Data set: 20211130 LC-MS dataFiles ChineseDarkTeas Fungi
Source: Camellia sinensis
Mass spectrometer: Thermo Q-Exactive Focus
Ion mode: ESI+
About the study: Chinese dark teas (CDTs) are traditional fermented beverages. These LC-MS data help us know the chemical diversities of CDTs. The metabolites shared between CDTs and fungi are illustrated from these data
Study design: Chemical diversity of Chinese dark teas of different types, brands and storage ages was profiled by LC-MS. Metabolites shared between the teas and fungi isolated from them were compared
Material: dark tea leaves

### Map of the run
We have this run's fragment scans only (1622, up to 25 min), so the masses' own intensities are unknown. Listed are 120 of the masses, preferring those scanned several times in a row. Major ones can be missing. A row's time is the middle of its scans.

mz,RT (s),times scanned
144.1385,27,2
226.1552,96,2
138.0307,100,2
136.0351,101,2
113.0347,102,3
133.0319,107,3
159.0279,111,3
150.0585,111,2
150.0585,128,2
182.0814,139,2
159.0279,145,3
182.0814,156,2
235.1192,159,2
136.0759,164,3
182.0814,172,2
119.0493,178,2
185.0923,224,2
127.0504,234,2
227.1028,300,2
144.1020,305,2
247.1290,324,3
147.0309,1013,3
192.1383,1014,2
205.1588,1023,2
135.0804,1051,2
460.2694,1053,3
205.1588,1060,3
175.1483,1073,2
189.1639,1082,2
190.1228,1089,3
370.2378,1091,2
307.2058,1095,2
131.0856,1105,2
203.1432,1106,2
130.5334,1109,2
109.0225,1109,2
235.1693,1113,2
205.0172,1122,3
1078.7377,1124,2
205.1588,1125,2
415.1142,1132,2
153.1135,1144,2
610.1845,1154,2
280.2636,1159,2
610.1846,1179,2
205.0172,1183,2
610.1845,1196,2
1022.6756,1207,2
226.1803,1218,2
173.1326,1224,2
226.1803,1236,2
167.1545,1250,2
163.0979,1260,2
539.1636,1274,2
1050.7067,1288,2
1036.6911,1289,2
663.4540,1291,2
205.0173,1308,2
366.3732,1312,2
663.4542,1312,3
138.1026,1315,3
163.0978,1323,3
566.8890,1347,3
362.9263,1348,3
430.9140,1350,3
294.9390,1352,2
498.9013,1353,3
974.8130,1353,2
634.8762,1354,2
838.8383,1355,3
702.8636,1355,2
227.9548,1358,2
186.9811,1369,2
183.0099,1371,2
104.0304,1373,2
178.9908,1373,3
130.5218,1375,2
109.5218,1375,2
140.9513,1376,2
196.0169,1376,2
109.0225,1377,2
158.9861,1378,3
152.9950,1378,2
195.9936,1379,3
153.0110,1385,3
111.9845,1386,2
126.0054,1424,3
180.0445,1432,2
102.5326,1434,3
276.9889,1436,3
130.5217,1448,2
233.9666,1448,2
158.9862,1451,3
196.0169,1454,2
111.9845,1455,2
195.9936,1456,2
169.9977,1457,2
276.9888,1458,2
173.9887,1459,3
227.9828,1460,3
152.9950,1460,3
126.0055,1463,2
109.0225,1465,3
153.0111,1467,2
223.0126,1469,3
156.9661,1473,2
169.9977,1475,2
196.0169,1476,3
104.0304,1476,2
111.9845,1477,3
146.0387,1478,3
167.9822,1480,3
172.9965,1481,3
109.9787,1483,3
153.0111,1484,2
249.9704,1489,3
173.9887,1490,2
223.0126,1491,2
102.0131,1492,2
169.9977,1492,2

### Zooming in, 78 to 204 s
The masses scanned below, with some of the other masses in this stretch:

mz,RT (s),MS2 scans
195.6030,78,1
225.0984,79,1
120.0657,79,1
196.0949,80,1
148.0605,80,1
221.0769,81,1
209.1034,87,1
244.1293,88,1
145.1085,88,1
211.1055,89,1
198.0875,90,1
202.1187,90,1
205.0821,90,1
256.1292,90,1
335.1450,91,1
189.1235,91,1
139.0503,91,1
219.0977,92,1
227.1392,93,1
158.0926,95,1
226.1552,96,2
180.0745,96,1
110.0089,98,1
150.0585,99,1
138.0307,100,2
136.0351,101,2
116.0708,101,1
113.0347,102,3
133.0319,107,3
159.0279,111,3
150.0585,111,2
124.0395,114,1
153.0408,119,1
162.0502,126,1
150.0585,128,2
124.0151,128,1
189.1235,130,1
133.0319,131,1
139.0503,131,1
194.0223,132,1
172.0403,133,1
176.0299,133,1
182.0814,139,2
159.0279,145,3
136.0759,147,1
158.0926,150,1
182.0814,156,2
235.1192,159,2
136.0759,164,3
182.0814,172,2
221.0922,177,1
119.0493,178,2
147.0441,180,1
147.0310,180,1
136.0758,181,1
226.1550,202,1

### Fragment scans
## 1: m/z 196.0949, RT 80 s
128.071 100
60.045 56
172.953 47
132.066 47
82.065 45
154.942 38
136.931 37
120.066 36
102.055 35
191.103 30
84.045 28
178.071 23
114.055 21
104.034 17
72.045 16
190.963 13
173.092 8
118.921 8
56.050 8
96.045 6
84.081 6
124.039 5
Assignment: Low-mass fragments fit 132.066 C5H10NO3+, 128.071 C6H10NO2+, 124.039 C6H6NO2+, 120.066 C4H10NO3+, 114.055 C5H8NO2+, 104.034 C3H6NO3+, 102.055 C4H8NO2+, 84.081 C5H10N+, 84.045 C4H6NO+, 82.065 C5H8N+, 72.045 C3H6NO+, 60.045 C2H6NO+, 56.050 C3H6N+. Commonly read as 84.045 (glutamate or glutamine fragment), though other structures fit.

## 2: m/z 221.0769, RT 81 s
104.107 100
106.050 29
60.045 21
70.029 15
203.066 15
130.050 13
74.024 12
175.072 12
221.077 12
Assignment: Likely formula C7H12N2O6 ([M+H]+, ion C7H13N2O6+). (p = 0.92). Class: Carboxylic acids and derivatives. This scan alone may not settle the call.
Structure candidates for C7H12N2O6 [M+H]+, most likely first:
  2-[(2-amino-2-carboxyethyl)amino]butanedioic acid, NC(CNC(CC(=O)O)C(=O)O)C(=O)O 44%
  none of these 56%
Fragment ions:
  221.077 C7H13N2O6+ (precursor)
  203.066 C7H11N2O5+
  175.072 C6H11N2O4+
  130.050 C5H8NO3+
  106.050 C3H8NO3+
  74.024 C2H4NO2+
  70.029 C3H4NO+
  60.045 C2H6NO+

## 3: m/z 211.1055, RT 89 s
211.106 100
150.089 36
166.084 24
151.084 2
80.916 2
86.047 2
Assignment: Likely formula C8H16N2O3 ([M+Na]+, ion C8H16N2NaO3+). (p = 0.89).
Fragment ions:
  211.106 C8H16N2NaO3+ (precursor)
  166.084 C7H13NNaO2+
  151.084 C6H12N2NaO+
  150.089 C7H13NNaO+

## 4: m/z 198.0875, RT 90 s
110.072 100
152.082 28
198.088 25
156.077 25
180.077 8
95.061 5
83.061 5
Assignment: Level 2: N-Acetylhistidine | C8H11N3O3 | [M+H]+ | C(c1cnc[nH]1)C(NC(C)=O)C(=O)O. Class: Organic acids and derivatives > Carboxylic acids and derivatives.
Fragment ions:
  198.088 C8H12N3O3+ (precursor)
  180.077 C8H10N3O2+
  156.077 C6H10N3O2+
  152.082 C7H10N3O+
  110.072 C5H8N3+ histidine immonium
  95.061 C5H7N2+

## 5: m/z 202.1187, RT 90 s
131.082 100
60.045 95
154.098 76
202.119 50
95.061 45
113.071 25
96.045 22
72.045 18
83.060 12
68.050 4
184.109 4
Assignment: The ion is C8H16N3O3+. (p = 0.97).
Structure candidates for C8H17N3O4 [M+H-H2O]+, most likely first:
  CC(N)C(=O)NC(CO)C(O)C(N)C=O 13%
  CC(N)C(=O)NC1COC(O)C(N)C1O 5%
  none of these 82%
Fragment ions:
  202.119 C8H16N3O3+ (precursor)
  184.109 C8H14N3O2+
  154.098 C7H12N3O+
  131.082 C5H11N2O2+
  113.071 C5H9N2O+
  96.045 C5H6NO+
  95.061 C5H7N2+
  83.060 C4H7N2+
  72.045 C3H6NO+
  68.050 C4H6N+
  60.045 C2H6NO+

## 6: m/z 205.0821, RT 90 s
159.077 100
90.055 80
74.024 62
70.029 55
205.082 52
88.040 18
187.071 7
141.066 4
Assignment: Likely formula C7H12N2O5 ([M+H]+, ion C7H13N2O5+). (p = 0.97).
Structure candidates for C7H12N2O5 [M+H]+, most likely first:
  beta-aspartyl-alanine, CC(NC(=O)CC(N)C(=O)O)C(=O)O 38%
  aspartylalanine, CC(NC(=O)C(N)CC(=O)O)C(=O)O 14%
  Ala-asp, CC(N)C(=O)NC(CC(=O)O)C(=O)O 3%
  none of these 45%
Fragment ions:
  205.082 C7H13N2O5+ (precursor)
  187.071 C7H11N2O4+
  159.077 C6H11N2O3+
  141.066 C6H9N2O2+
  90.055 C3H8NO2+
  88.040 C3H6NO2+
  74.024 C2H4NO2+
  70.029 C3H4NO+

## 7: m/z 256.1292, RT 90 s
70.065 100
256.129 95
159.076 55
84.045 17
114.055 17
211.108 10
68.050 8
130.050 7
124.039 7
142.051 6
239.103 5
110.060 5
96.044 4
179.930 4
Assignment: C11H18N3O4+ fits the precursor's mass; [M+H]+ of C11H17N3O4. Structure not assigned.
Fragment ions:
  256.129 C11H18N3O4+ (precursor)
  239.103 C11H15N2O4+
  211.108 C10H15N2O3+
  159.076 C6H11N2O3+
  142.051 C6H8NO3+
  130.050 C5H8NO3+
  124.039 C6H6NO2+
  114.055 C5H8NO2+
  110.060 C6H8NO+
  96.044 C5H6NO+
  84.045 C4H6NO+
  70.065 C4H8N+
  68.050 C4H6N+

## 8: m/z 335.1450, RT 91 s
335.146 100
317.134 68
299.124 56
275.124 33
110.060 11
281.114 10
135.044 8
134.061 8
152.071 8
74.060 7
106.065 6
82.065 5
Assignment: Likely formula C13H22N2O8 ([M+H]+, ion C13H23N2O8+). (p = 0.74).
Structure candidates for C13H22N2O8 [M+H]+, most likely first:
  5,7-Di-N-acetyl-legionaminic acid, CC(=O)NC(C(C)O)C1OC(O)(C(=O)O)CC(O)C1NC(C)=O 43%
  5,7-diacetamido-4,6,8-trihydroxy-2-oxononanoic acid, CC(=O)NC(C(C)O)C(O)C(NC(C)=O)C(O)CC(=O)C(=O)O 5%
  CC(O)C(NC(=O)CCCC(=O)NC(C(=O)O)C(C)O)C(=O)O 4%
  5,7-diacetamido-2,4,6,8-tetrahydroxynon-2-enoic acid, CC(=O)NC(C(C)O)C(O)C(NC(C)=O)C(O)C=C(O)C(=O)O 3%
  none of these 45%
Fragment ions:
  335.146 C13H23N2O8+ (precursor)
  317.134 C13H21N2O7+
  299.124 C13H19N2O6+
  281.114 C13H17N2O5+
  275.124 C11H19N2O6+
  152.071 C8H10NO2+
  135.044 C8H7O2+
  134.061 C8H8NO+
  110.060 C6H8NO+
  106.065 C7H8N+
  82.065 C5H8N+
  74.060 C3H8NO+

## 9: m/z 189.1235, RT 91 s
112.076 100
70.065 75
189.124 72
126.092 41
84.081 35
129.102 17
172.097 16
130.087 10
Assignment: Appears at about the same time as scan 3, and together they fit one molecule, C8H16N2O3, as [M+Na]+ there and [M+H]+ here. So this ion is probably C8H17N2O3+.
Structure candidates for C8H16N2O3 [M+H]+, most likely first:
  CC(=O)NCCCC(N)CC(=O)O 16%
  N-alpha-acetyllysine, CC(=O)NC(CCCCN)C(=O)O 11%
  none of these 73%
Fragment ions:
  189.124 C8H17N2O3+ (precursor)
  172.097 C8H14NO3+
  130.087 C6H12NO2+
  129.102 C6H13N2O+
  126.092 C7H12NO+
  112.076 C6H10NO+
  84.081 C5H10N+
  70.065 C4H8N+

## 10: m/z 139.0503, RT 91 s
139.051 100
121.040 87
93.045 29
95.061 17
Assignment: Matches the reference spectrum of Urocanic acid. Formula C6H6N2O2, ion [M+H]+, structure c1(C=CC(=O)O)cnc[nH]1. (Organoheterocyclic compounds / Azoles).
Fragment ions:
  139.051 C6H7N2O2+ (precursor)
  121.040 C6H5N2O+
  95.061 C5H7N2+
  93.045 C5H5N2+

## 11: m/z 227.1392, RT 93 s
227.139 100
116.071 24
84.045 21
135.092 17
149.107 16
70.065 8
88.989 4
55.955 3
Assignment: The ion is C11H19N2O3+. (p = 0.98).
Structure candidates for C11H18N2O3 [M+H]+, most likely first:
  Cc1nc(C)c(CC(O)C(O)CO)nc1C (in silico) 13%
  none of these 87%
Fragment ions:
  227.139 C11H19N2O3+ (precursor)
  149.107 C9H13N2+
  135.092 C8H11N2+
  116.071 C5H10NO2+
  84.045 C4H6NO+
  70.065 C4H8N+

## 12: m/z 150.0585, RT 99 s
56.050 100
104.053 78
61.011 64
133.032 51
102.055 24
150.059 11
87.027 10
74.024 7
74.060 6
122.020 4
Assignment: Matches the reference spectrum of Methionine. Formula C5H11NO2S, ion [M+H]+, structure CSCCC(N)C(=O)O. Stereochemistry is not determined. Belongs to Carboxylic acids and derivatives.
Fragment ions:
  150.059 C5H12NO2S+ (precursor)
  133.032 C5H9O2S+
  104.053 C4H10NS+
  102.055 C4H8NO2+
  87.027 C4H7S+
  74.060 C3H8NO+
  74.024 C2H4NO2+
  61.011 C2H5S+
  56.050 C3H6N+

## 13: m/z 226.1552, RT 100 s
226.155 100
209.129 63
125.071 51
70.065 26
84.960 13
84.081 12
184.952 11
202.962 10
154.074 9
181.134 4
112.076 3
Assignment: Likely formula C11H19N3O2 ([M+H]+, ion C11H20N3O2+). (p = 0.81). Class: Carboxylic acids and derivatives.
Fragment ions:
  226.155 C11H20N3O2+ (precursor)
  209.129 C11H17N2O2+
  181.134 C10H17N2O+
  154.074 C7H10N2O2+•
  125.071 C6H9N2O+
  112.076 C6H10NO+
  84.081 C5H10N+
  70.065 C4H8N+

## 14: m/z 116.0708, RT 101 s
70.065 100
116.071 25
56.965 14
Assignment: Best structure, with high confidence: Proline, O=C(O)C1CCCN1 (C5H9NO2, [M+H]+). (p = 0.92). Class: Carboxylic acids and derivatives.
Structure candidates for C5H9NO2 [M+H]+, most likely first:
  Proline, O=C(O)C1CCCN1 92%
  none of these 8%
Fragment ions:
  116.071 C5H10NO2+ (precursor)
  70.065 C4H8N+ pyrrolinium (proline/pyrrolidine immonium)

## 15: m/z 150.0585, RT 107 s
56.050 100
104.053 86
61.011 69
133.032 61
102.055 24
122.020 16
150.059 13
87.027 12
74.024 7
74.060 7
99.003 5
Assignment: Level 2: Methionine | C5H11NO2S | [M+H]+ | CSCCC(N)C(=O)O. Belongs to Carboxylic acids and derivatives.
Fragment ions:
  150.059 C5H12NO2S+ (precursor)
  133.032 C5H9O2S+
  104.053 C4H10NS+
  102.055 C4H8NO2+
  87.027 C4H7S+
  74.060 C3H8NO+
  74.024 C2H4NO2+
  61.011 C2H5S+
  56.050 C3H6N+

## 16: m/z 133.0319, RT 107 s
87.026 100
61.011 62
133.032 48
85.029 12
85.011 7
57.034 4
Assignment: Comes out with scan 15, and the two masses fit one molecule, C5H11NO2S, as [M+H]+ there and [M+H-NH3]+ here. That would make the ion C5H9O2S+.
Fragment ions:
  133.032 C5H9O2S+ (precursor)
  87.026 C4H7S+
  85.029 C4H5O2+
  85.011 C4H5S+
  61.011 C2H5S+
  57.034 C3H5O+

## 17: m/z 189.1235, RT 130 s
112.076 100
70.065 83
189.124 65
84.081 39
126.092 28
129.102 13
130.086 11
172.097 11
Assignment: Likely formula C8H16N2O3 ([M+H]+, ion C8H17N2O3+). (p = 0.94).
Structure candidates for C8H16N2O3 [M+H]+, most likely first:
  CC(=O)NCCCC(N)CC(=O)O 16%
  N-alpha-acetyllysine, CC(=O)NC(CCCCN)C(=O)O 11%
  none of these 73%
Fragment ions:
  189.124 C8H17N2O3+ (precursor)
  172.097 C8H14NO3+
  130.086 C6H12NO2+
  129.102 C6H13N2O+
  126.092 C7H12NO+
  112.076 C6H10NO+
  84.081 C5H10N+
  70.065 C4H8N+

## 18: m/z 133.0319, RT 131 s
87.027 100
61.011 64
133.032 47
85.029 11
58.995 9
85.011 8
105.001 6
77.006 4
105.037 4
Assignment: The ion is C5H9O2S+. (p = 1.00). Class: Lactones.
Fragment ions:
  133.032 C5H9O2S+ (precursor)
  105.037 C4H9OS+
  105.001 C3H5O2S+
  87.027 C4H7S+
  85.029 C4H5O2+
  85.011 C4H5S+
  77.006 C2H5OS+
  61.011 C2H5S+
  58.995 C2H3S+

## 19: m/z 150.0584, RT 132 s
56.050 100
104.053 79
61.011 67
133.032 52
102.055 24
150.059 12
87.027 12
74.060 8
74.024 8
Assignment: [M+H]+, C5H11NO2S, CSCCC(N)C(=O)O, Methionine [level 2]. (Carboxylic acids and derivatives).
Fragment ions:
  150.059 C5H12NO2S+ (precursor)
  133.032 C5H9O2S+
  104.053 C4H10NS+
  102.055 C4H8NO2+
  87.027 C4H7S+
  74.060 C3H8NO+
  74.024 C2H4NO2+
  61.011 C2H5S+
  56.050 C3H6N+

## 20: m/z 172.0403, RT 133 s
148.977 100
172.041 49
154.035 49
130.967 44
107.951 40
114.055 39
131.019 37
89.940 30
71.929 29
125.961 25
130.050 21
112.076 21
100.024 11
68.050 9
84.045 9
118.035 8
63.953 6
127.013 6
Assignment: The ion is C5H11NNaO2S+. This ion alone may not settle the call. Much of the strong signal is not assigned to this ion.

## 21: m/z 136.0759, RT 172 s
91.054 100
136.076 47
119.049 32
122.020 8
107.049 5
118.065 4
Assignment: The ion is C8H10NO+. May be an in-source fragment. (p = 1.00).
Fragment ions:
  136.076 C8H10NO+ (precursor)
  119.049 C8H7O+
  118.065 C8H8N+
  107.049 C7H7O+
  91.054 C7H7+

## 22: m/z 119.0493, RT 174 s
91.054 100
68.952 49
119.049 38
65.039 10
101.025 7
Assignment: The ion is C8H7O+. May be an in-source fragment. (p = 0.99).
Fragment ions:
  119.049 C8H7O+ (precursor)
  91.054 C7H7+
  65.039 C5H5+

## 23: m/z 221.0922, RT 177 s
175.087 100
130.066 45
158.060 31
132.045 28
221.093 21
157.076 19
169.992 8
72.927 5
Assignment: Likely formula C11H12N2O3 ([M+H]+, ion C11H13N2O3+). (p = 0.96). Class: Indoles and derivatives.
Structure candidates for C11H12N2O3 [M+H]+, most likely first:
  Oxindolylalanine, NC(CC1C(=O)Nc2ccccc21)C(=O)O 38%
  O=C(O)C1CC2c3ccccc3NOC2N1 4%
  2-(3-amino-2-oxo-3,4-dihydro-1H-quinolin-4-yl)acetic acid, NC1C(=O)Nc2ccccc2C1CC(=O)O 4%
  O=C(O)C1CC2(O)c3ccccc3NC2N1 3%
  none of these 51%
Fragment ions:
  221.093 C11H13N2O3+ (precursor)
  175.087 C10H11N2O+
  158.060 C10H8NO+
  157.076 C10H9N2+
  132.045 C8H6NO+
  130.066 C9H8N+

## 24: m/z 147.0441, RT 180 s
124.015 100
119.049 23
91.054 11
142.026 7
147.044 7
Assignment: The ion is C9H7O2+. Much of the strong signal is not assigned to this ion.

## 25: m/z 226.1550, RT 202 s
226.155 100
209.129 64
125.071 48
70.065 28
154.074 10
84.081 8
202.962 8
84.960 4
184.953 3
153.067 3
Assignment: Likely formula C11H19N3O2 ([M+H]+, ion C11H20N3O2+). (p = 0.82). Class: Carboxylic acids and derivatives.
Fragment ions:
  226.155 C11H20N3O2+ (precursor)
  209.129 C11H17N2O2+
  154.074 C7H10N2O2+•
  153.067 C7H9N2O2+
  125.071 C6H9N2O+
  84.081 C5H10N+
  70.065 C4H8N+

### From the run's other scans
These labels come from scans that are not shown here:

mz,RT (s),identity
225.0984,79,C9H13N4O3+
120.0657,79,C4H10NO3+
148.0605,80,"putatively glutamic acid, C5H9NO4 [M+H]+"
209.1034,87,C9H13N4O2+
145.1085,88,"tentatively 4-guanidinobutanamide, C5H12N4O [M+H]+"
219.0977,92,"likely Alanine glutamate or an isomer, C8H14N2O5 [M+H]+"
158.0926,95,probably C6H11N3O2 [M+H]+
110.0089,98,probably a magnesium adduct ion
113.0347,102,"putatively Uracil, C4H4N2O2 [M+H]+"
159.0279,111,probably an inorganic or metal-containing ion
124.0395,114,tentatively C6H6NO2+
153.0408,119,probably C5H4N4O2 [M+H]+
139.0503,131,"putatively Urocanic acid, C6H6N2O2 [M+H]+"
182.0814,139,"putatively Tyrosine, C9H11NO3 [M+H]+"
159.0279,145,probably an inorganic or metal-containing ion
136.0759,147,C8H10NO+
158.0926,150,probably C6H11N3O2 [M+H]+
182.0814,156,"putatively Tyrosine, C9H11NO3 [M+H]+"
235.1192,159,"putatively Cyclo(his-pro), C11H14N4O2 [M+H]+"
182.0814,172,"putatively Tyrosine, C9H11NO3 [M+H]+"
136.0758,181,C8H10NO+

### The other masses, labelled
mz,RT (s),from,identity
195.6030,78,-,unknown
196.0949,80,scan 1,unknown
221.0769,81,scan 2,probably C7H12N2O6 [M+H]+
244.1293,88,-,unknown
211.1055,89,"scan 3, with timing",probably [M+Na]+ of the molecule that gives 189.1235 (C8H16N2O3)
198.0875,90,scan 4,"putatively N-Acetylhistidine, C8H11N3O3 [M+H]+"
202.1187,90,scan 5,C8H16N3O3+
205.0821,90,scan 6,probably C7H12N2O5 [M+H]+
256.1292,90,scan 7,probably C11H17N3O4 [M+H]+
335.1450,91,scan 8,probably C13H22N2O8 [M+H]+
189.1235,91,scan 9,probably C8H16N2O3 [M+H]+
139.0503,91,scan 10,"putatively Urocanic acid, C6H6N2O2 [M+H]+"
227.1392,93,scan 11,C11H19N2O3+
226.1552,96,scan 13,probably C11H19N3O2 [M+H]+
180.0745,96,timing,probably [M+Na]+ of the molecule that gives 158.0926 (C6H11N3O2)
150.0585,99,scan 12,"putatively Methionine, C5H11NO2S [M+H]+"
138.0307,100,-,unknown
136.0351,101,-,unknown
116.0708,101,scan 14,"Proline, C5H9NO2 [M+H]+"
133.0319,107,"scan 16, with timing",probably [M+H-NH3]+ of the molecule that gives 150.0585 (putatively Methionine)
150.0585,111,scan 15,"putatively Methionine, C5H11NO2S [M+H]+"
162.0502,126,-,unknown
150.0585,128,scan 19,"putatively Methionine, C5H11NO2S [M+H]+"
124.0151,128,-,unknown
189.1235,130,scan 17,probably C8H16N2O3 [M+H]+
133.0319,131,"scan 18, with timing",probably [M+H-NH3]+ of the molecule that gives 150.0585 (putatively Methionine)
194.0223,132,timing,probably [M+2Na-H]+ of the molecule that gives 150.0585 (putatively Methionine)
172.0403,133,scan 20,probably C5H11NNaO2S+ (the spectrum may be mixed)
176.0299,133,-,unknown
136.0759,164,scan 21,C8H10NO+
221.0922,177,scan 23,probably C11H12N2O3 [M+H]+
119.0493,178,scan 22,C8H7O+
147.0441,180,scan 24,probably C9H7O2+ (the spectrum may be mixed)
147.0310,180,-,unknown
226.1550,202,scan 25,probably C11H19N3O2 [M+H]+

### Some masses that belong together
- At 91 s, 2 masses probably come from one molecule, C8H16N2O3: 189.1235 [M+H]+ and 211.1055 [M+Na]+.
- At 95 s, 2 masses probably come from one molecule, C6H11N3O2: 158.0926 [M+H]+ and 180.0745 [M+Na]+.
- At 111 s, 2 masses probably come from one molecule, putatively Methionine (C5H11NO2S): 150.0585 [M+H]+ and 133.0319 [M+H-NH3]+.
- At 128 s, 3 masses probably come from one molecule, putatively Methionine (C5H11NO2S): 150.0585 [M+H]+, 194.0223 [M+2Na-H]+ and 133.0319 [M+H-NH3]+.